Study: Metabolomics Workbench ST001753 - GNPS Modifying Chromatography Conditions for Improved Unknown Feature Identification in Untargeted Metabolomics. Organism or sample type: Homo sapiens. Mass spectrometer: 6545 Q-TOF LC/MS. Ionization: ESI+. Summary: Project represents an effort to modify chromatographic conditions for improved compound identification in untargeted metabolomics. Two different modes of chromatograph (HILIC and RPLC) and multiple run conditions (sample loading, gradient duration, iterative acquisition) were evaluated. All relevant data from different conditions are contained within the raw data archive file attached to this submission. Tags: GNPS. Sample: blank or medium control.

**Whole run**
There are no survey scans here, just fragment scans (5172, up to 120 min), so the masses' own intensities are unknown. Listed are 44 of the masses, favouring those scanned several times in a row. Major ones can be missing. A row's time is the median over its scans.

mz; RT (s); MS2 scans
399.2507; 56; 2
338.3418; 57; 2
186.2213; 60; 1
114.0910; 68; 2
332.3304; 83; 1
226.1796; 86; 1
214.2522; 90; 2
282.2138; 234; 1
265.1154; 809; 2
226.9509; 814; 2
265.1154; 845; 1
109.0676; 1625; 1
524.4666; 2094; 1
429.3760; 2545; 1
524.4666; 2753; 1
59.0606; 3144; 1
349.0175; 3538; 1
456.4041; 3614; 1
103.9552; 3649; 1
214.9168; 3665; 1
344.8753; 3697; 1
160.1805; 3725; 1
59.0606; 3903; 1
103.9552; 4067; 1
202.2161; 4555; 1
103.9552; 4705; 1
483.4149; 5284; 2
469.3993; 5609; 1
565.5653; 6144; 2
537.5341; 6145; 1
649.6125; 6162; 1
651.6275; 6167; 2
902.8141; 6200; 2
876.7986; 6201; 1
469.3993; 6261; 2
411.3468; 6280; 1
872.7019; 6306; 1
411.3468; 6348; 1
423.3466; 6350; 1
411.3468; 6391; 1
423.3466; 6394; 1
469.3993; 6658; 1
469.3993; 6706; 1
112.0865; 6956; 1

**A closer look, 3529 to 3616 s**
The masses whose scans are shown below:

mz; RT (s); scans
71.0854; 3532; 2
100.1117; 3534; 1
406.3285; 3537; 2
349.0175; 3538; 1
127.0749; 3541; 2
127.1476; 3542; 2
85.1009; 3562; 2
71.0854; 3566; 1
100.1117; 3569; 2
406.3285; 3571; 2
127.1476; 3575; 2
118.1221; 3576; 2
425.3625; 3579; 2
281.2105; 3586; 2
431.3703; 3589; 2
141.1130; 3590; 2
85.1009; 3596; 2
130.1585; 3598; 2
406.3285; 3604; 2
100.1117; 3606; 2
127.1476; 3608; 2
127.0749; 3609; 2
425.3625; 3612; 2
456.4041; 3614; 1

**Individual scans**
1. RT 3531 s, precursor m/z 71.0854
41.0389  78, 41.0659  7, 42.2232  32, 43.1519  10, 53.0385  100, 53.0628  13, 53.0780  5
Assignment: The ion is C5H11+. Some main peaks are unassigned, so the spectrum may be mixed.

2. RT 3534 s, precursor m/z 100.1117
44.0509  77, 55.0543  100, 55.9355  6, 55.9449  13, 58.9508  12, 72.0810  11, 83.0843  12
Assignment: Ion formula probably C6H14N+. This spectrum alone may not be enough to confirm it.

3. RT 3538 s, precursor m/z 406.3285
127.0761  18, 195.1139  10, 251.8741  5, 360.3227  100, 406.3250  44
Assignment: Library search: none. Candidate ion formulas, none certain: C20H44N3O5+, score 0.26. Mass differences fit CH2O2 to 360.3227. Low-mass fragments fit 127.0761 C7H11O2+.

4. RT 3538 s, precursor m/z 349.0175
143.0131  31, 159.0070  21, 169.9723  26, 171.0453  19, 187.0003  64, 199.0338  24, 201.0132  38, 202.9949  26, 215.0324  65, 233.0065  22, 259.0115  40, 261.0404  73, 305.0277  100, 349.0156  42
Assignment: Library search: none. Candidate ion formulas, none certain: C9H10N4O9P+, score 0.10. Mass differences fit CO2 to 305.0277.

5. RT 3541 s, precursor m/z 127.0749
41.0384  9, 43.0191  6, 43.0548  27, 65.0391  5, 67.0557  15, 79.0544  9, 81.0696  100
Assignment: Ion C7H11O2+, likely [M+H]+ of C7H10O2; structure open.
Peaks:
  41.0384: C3H5+ (C4H6O2 lost)
  43.0548: C3H7+ (C4H4O2 lost)
  65.0391: C5H5+ (C2H6O2 lost)
  79.0544: C6H7+ (CH4O2 lost)
  81.0696: C6H9+ (CH2O2 lost)

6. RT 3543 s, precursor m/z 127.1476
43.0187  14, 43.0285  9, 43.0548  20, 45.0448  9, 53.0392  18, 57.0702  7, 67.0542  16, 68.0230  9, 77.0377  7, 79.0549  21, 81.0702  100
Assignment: The ion is C9H19+. Some main peaks are unassigned, so the spectrum may be mixed.

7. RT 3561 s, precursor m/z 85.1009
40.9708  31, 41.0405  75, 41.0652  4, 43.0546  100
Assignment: The ion is C6H13+. This scan alone may not settle the call.

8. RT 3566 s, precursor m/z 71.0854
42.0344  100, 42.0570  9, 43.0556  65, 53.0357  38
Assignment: Ion formula probably C5H11+. May be an in-source fragment. Some main peaks are unassigned, so the spectrum may be mixed.

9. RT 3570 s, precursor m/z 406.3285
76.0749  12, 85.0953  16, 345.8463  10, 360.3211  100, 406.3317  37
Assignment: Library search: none. Candidate ion formulas, none certain: C20H44N3O5+, score 0.12. Low-mass fragments fit 76.0749 C3H10NO+.

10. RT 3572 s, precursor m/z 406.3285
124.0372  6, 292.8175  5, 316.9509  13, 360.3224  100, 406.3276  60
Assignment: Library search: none. Candidate ion formulas, none certain: C20H44N3O5+, score 0.11. Mass differences fit CH2O2 to 360.3224.

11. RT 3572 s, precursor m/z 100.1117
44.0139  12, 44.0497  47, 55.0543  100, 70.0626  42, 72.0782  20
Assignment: Ion C6H14N+, likely [M+H]+ of C6H13N; structure open.
Peaks:
  44.0497: C2H6N+ (C4H8 lost)
  55.0543: C4H7+ (C2H7N lost)

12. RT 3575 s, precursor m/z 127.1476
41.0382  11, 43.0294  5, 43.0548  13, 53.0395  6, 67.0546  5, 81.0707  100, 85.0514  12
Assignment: The ion is C9H19+. Some main peaks are unassigned, so the spectrum may be mixed.

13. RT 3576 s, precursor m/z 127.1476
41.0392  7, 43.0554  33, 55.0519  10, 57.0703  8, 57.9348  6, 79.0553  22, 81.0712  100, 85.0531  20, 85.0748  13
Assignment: Ion formula probably C9H19+. This spectrum alone may not be enough to confirm it. Some main peaks are unassigned, so the spectrum may be mixed.

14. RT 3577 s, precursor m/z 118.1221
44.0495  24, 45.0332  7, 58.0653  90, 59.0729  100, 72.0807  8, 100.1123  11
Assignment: [M+H]+ of C6H15NO, probably N,N-Diethylethanolamine, CCN(CC)CCO. Class: Organonitrogen compounds.
Peaks:
  44.0495: C2H6N+ (C4H10O lost)
  45.0332: C2H5O+ (C4H11N lost)
  58.0653: C3H8N+ (C3H8O lost)
  72.0807: C4H10N+ (C2H6O lost)
  100.1123: C6H14N+ (H2O lost)
Possible structures for C6H15NO [M+H]+ (probability):
  0.80 N,N-Diethylethanolamine, CCN(CC)CCO
  0.20 other

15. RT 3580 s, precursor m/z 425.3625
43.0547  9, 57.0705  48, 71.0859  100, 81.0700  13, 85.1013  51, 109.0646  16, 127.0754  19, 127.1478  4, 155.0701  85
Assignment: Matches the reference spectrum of DINCH. Formula C26H48O4, ion [M+H]+, structure C1CCC(C(=O)OCCCCCCC(C)C)C(C(=O)OCCCCCCC(C)C)C1.
Peaks:
  57.0705: C4H9+ (*CC(C)C)
  71.0859: C5H11+ (*CCC(C)C)
  81.0700: C6H9+
  85.1013: C6H13+ (*CCCC(C)C)
  109.0646: C7H9O+
  127.0754: C7H11O2+
  127.1478: C9H19+ (*CCCCCCC(C)C)
  155.0701: C8H11O3+

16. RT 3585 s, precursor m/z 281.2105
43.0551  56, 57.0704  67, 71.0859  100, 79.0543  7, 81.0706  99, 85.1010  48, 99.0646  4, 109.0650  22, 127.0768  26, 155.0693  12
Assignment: The ion is C17H29O3+.
Peaks:
  43.0551: C3H7+
  57.0704: C4H9+
  71.0859: C5H11+
  79.0543: C6H7+
  81.0706: C6H9+
  85.1010: C6H13+
  109.0650: C7H9O+
  155.0693: C8H11O3+

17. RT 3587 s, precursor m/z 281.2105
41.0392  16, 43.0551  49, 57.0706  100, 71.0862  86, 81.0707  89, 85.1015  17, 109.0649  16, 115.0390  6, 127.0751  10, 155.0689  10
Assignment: The ion is C17H29O3+.
Peaks:
  41.0392: C3H5+
  43.0551: C3H7+
  57.0706: C4H9+
  71.0862: C5H11+
  81.0707: C6H9+
  85.1015: C6H13+
  109.0649: C7H9O+
  115.0390: C5H7O3+
  127.0751: C7H11O2+

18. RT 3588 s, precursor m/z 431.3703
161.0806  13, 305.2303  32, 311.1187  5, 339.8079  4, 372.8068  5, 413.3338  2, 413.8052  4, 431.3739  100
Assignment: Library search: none. Candidate ion formulas, none certain: C25H51O5+, score 0.26.

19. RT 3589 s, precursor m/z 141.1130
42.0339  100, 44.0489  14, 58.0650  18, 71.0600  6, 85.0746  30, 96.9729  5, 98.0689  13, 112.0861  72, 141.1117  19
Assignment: C6H12N4, seen as [M+H]+. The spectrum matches Methenamine, C1N2CN3CN1CN(C2)C3 (MSI level 2). (Organoheterocyclic compounds > Triazinanes).
Peaks:
  42.0339: C2H4N+ (C4H9N3 lost)
  44.0489: C2H6N+ (C4H7N3 lost)
  58.0650: C3H8N+ (C3H5N3 lost)
  71.0600: C3H7N2+ (C3H6N2 lost)
  112.0861: C5H10N3+ (CH3N lost)

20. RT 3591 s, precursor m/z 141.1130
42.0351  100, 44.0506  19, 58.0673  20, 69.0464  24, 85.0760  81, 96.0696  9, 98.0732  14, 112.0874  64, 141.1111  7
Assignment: Ion formula probably C6H13N4+. This ion alone may not settle the call.
Peaks:
  44.0506: C2H6N+ (C4H7N3 lost)
  85.0760: C4H9N2+ (C2H4N2 lost)
  112.0874: C5H10N3+ (CH3N lost)

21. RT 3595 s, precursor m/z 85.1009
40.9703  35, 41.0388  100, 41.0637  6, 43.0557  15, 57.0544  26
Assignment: The ion is C6H13+.
Peaks:
  41.0388: C3H5+ (C3H8 lost)

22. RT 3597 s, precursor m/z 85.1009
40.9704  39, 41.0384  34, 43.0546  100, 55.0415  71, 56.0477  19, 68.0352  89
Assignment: The ion is C6H13+. Some main peaks are unassigned, so the spectrum may be mixed.

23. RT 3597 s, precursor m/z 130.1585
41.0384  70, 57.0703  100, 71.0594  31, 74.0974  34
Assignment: The ion is C8H20N+. Class: Organonitrogen compounds.
Peaks:
  41.0384: C3H5+
  57.0703: C4H9+ (C4H11N lost)
  74.0974: C4H12N+ (C4H8 lost)

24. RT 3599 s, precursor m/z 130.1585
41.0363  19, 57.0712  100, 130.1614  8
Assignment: The ion is C8H20N+. This scan alone may not settle the call.

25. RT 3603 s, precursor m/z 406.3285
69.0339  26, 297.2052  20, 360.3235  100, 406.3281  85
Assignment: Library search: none. Candidate ion formulas, none certain: C20H44N3O5+, score 0.13. Mass differences fit CH2O2 to 360.3235.

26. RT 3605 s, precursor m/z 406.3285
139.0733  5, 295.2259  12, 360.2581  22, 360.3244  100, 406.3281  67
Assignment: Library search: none. Candidate ion formulas, none certain: C25H44NO3+, score 0.57. Top candidate: [M+H]+ of C25H43NO3. Under C25H44NO3+: peaks explained: 360.3244 C24H42NO+, 295.2259 C18H31O3+. Mass differences fit CH2O2 to 360.3244.

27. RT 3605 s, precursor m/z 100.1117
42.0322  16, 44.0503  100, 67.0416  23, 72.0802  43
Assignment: The ion is C6H14N+.
Peaks:
  44.0503: C2H6N+ (C4H8 lost)
  72.0802: C4H10N+ (C2H4 lost)
Possible structures (probability):
  0.20 N,N-Diethylethanolamine, CCN(CC)CCO as [M+H-H2O]+
  0.04 N-ethylpyrrolidine, CCN1CCCC1 as [M+H]+
  0.76 other

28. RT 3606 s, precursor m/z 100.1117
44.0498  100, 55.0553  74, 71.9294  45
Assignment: Ion C6H14N+, likely [M+H]+ of C6H13N; structure open.
Peaks:
  44.0498: C2H6N+ (C4H8 lost)
  55.0553: C4H7+ (C2H7N lost)
Possible structures for C6H13N [M+H]+ (probability):
  0.49 Hexamethyleneimine, C1CCCNCC1
  0.03 4-Methylpiperidine, CC1CCNCC1
  0.48 other

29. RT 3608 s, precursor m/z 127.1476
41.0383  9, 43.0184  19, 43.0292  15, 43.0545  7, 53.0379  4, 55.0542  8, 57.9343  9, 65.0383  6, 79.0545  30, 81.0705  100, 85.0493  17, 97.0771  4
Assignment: The ion is C9H19+. Some main peaks are unassigned, so the spectrum may be mixed.

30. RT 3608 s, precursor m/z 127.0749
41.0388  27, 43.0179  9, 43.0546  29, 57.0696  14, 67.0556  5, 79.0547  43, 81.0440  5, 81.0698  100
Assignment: Ion C7H11O2+, likely [M+H]+ of C7H10O2; structure open.
Peaks:
  41.0388: C3H5+ (C4H6O2 lost)
  43.0179: C2H3O+ (C5H8O lost)
  43.0546: C3H7+ (C4H4O2 lost)
  57.0696: C4H9+ (C3H2O2 lost)
  79.0547: C6H7+ (CH4O2 lost)
  81.0698: C6H9+ (CH2O2 lost)

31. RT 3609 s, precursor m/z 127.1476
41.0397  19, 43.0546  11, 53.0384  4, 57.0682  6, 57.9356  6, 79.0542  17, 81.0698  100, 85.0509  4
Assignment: The ion is C9H19+. Some main peaks are unassigned, so the spectrum may be mixed.

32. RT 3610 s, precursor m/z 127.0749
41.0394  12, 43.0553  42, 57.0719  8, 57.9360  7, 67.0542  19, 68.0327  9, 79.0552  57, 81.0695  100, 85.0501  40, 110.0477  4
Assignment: Ion C7H11O2+, likely [M+H]+ of C7H10O2; structure open.
Peaks:
  41.0394: C3H5+ (C4H6O2 lost)
  43.0553: C3H7+ (C4H4O2 lost)
  67.0542: C5H7+ (C2H4O2 lost)
  79.0552: C6H7+ (CH4O2 lost)
  81.0695: C6H9+ (CH2O2 lost)

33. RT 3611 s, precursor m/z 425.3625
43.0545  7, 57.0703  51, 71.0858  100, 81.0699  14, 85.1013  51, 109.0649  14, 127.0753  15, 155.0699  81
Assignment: DINCH, C26H48O4, [M+H]+, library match (level 2). SMILES CC(C)CCCCCCOC(=O)C1CCCCC1C(=O)OCCCCCCC(C)C.
Peaks:
  57.0703: C4H9+ (*CC(C)C)
  71.0858: C5H11+ (*CCC(C)C)
  81.0699: C6H9+
  85.1013: C6H13+ (*CCCC(C)C)
  109.0649: C7H9O+
  127.0753: C7H11O2+
  155.0699: C8H11O3+

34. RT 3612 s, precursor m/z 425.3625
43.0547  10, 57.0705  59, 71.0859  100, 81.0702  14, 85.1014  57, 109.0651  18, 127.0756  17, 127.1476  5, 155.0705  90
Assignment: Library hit: DINCH; C26H48O4; [M+H]+; CC(C)CCCCCCOC(=O)C1CCCCC1C(=O)OCCCCCCC(C)C.
Peaks:
  57.0705: C4H9+ (*CC(C)C)
  71.0859: C5H11+ (*CCC(C)C)
  81.0702: C6H9+
  85.1014: C6H13+ (*CCCC(C)C)
  109.0651: C7H9O+
  127.0756: C7H11O2+
  127.1476: C9H19+ (*CCCCCCC(C)C)
  155.0705: C8H11O3+

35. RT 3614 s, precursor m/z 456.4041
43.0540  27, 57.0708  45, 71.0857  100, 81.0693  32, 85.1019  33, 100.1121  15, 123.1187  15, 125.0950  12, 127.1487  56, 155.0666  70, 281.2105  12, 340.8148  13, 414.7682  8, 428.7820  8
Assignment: Ion C27H54NO4+, likely [M+NH4]+ of C27H50O4; structure open.
Peaks:
  43.0540: C3H7+
  57.0708: C4H9+
  71.0857: C5H11+
  81.0693: C6H9+
  85.1019: C6H13+
  127.1487: C9H19+
Possible structures for C27H50O4 [M+NH4]+ (probability):
  0.14 2-O-(8-methylnonyl) 1-O-nonyl cyclohexane-1,2-dicarboxylate, CCCCCCCCCOC(=O)C1CCCCC1C(=O)OCCCCCCCC(C)C
  0.14 CC(C)CCCCCCCCOC(=O)C1CCCCC1C(=O)OCCCCCC(C)C
  0.14 1-O-decyl 2-O-(7-methyloctyl) cyclohexane-1,2-dicarboxylate, CCCCCCCCCCOC(=O)C1CCCCC1C(=O)OCCCCCCC(C)C
  0.09 CCCCOC(=O)C1CCCCC1C(=O)OCCCCCCCCCCCCC(C)C
  0.08 CC(C)CCCCCCCOC(=O)C1CCCCC1C(=O)OCCCCCCC(C)C (in silico)
  0.41 other

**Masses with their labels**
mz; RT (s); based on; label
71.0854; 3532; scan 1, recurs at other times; probably C5H11+ (the spectrum may be mixed) (perhaps background, or a peak's tail)
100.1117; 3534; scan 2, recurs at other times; tentatively C6H14N+ (perhaps background, or a peak's tail)
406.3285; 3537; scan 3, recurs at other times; no label (perhaps background, or a peak's tail)
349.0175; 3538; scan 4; no label
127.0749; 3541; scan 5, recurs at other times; probably C7H10O2 [M+H]+ (perhaps background, or a peak's tail)
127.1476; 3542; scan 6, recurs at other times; probably C9H19+ (the spectrum may be mixed) (perhaps background, or a peak's tail)
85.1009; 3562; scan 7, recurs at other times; probably C6H13+ (perhaps background, or a peak's tail)
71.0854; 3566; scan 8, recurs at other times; tentatively C5H11+ (the spectrum may be mixed) (perhaps background, or a peak's tail)
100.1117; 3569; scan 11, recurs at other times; probably C6H13N [M+H]+ (perhaps background, or a peak's tail)
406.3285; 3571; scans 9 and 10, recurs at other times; no label (perhaps background, or a peak's tail)
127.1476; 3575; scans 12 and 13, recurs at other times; probably C9H19+ (the spectrum may be mixed) (perhaps background, or a peak's tail)
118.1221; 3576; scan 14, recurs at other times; likely N,N-Diethylethanolamine, C6H15NO [M+H]+, usually a lab contaminant (perhaps background, or a peak's tail)
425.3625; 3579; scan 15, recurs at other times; putatively DINCH, C26H48O4 [M+H]+, usually a lab contaminant (perhaps background, or a peak's tail)
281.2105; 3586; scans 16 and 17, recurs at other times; C17H29O3+ (perhaps background, or a peak's tail)
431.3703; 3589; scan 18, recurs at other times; no label (perhaps background, or a peak's tail)
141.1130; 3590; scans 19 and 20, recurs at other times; putatively Methenamine, C6H12N4 [M+H]+, usually a lab contaminant (perhaps background, or a peak's tail)
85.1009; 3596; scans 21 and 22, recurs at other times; C6H13+ (perhaps background, or a peak's tail)
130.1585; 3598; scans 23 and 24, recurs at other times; C8H20N+ (perhaps background, or a peak's tail)
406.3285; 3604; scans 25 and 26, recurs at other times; no label (perhaps background, or a peak's tail)
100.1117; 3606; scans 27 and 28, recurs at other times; probably C6H13N [M+H]+ (perhaps background, or a peak's tail)
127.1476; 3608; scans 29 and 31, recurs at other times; probably C9H19+ (the spectrum may be mixed) (perhaps background, or a peak's tail)
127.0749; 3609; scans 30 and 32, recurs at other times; probably C7H10O2 [M+H]+ (perhaps background, or a peak's tail)
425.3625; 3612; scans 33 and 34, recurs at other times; putatively DINCH, C26H48O4 [M+H]+, usually a lab contaminant (perhaps background, or a peak's tail)
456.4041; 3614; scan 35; probably C27H50O4 [M+NH4]+